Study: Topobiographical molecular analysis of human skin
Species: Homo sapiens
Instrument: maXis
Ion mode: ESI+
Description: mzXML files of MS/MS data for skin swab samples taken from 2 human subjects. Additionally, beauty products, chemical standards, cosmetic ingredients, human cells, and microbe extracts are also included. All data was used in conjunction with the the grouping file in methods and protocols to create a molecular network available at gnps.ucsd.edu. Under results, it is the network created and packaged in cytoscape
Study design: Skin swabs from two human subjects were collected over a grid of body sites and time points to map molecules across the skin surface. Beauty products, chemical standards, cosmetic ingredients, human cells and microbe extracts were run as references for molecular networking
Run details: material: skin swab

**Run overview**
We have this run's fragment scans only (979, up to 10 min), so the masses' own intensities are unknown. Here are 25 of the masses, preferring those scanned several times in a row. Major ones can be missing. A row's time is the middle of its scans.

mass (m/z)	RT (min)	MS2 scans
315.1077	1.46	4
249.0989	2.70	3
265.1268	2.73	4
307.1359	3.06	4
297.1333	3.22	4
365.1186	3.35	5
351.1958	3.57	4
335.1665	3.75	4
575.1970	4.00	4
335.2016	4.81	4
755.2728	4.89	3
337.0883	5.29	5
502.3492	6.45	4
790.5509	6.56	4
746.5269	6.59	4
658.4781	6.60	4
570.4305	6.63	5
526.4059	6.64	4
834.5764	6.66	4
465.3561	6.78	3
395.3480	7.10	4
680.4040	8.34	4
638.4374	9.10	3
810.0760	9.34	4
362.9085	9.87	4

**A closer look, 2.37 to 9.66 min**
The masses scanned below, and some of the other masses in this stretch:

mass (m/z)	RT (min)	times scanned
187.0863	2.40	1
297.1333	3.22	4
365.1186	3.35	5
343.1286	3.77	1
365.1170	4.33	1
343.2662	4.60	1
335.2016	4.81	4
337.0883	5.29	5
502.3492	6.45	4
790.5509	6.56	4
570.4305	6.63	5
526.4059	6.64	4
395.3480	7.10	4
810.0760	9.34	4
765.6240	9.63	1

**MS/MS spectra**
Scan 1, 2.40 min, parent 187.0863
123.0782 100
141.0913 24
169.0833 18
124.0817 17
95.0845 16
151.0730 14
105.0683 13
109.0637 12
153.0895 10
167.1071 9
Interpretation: Ion formula probably C11H11N2O+. This spectrum alone may not be enough to confirm it. Much of the strong signal is not assigned to this ion.

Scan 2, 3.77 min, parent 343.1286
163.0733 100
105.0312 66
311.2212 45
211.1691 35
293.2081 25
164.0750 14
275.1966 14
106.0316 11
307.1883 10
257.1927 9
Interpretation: Ion formula probably C13H24N2NaO5S+. This spectrum alone may not be enough to confirm it.

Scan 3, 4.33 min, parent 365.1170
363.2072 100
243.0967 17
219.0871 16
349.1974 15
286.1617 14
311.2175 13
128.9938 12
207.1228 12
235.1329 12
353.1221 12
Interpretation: Ion formula probably C16H22NaO8+. Another ion of the same compound would help confirm this.

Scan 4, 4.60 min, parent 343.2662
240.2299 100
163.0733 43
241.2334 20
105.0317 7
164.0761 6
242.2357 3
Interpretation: Ion formula probably C19H36NO4+. The selected precursor is its M+1 isotope peak.

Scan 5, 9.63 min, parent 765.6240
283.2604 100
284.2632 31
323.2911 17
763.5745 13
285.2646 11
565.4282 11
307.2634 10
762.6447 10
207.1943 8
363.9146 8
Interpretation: Ion formula probably C46H85O8+.

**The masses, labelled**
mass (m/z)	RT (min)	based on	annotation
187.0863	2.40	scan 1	tentatively C11H11N2O+ (the spectrum may be mixed)
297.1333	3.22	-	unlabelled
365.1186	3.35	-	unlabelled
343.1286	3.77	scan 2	tentatively C13H24N2NaO5S+
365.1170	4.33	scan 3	tentatively C16H22NaO8+
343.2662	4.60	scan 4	perhaps an isotope peak of C19H36NO4+
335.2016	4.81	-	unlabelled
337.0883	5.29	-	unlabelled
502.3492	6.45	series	probably an ethoxylated polymer, one of a series 44.026 Da apart in neutral mass
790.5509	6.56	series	probably an ethoxylated polymer, one of a series 44.026 Da apart in neutral mass
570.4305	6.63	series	probably an ethoxylated polymer, one of a series 44.026 Da apart in neutral mass
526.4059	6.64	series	probably an ethoxylated polymer, one of a series 44.026 Da apart in neutral mass
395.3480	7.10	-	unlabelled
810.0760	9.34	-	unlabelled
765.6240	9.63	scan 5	tentatively C46H85O8+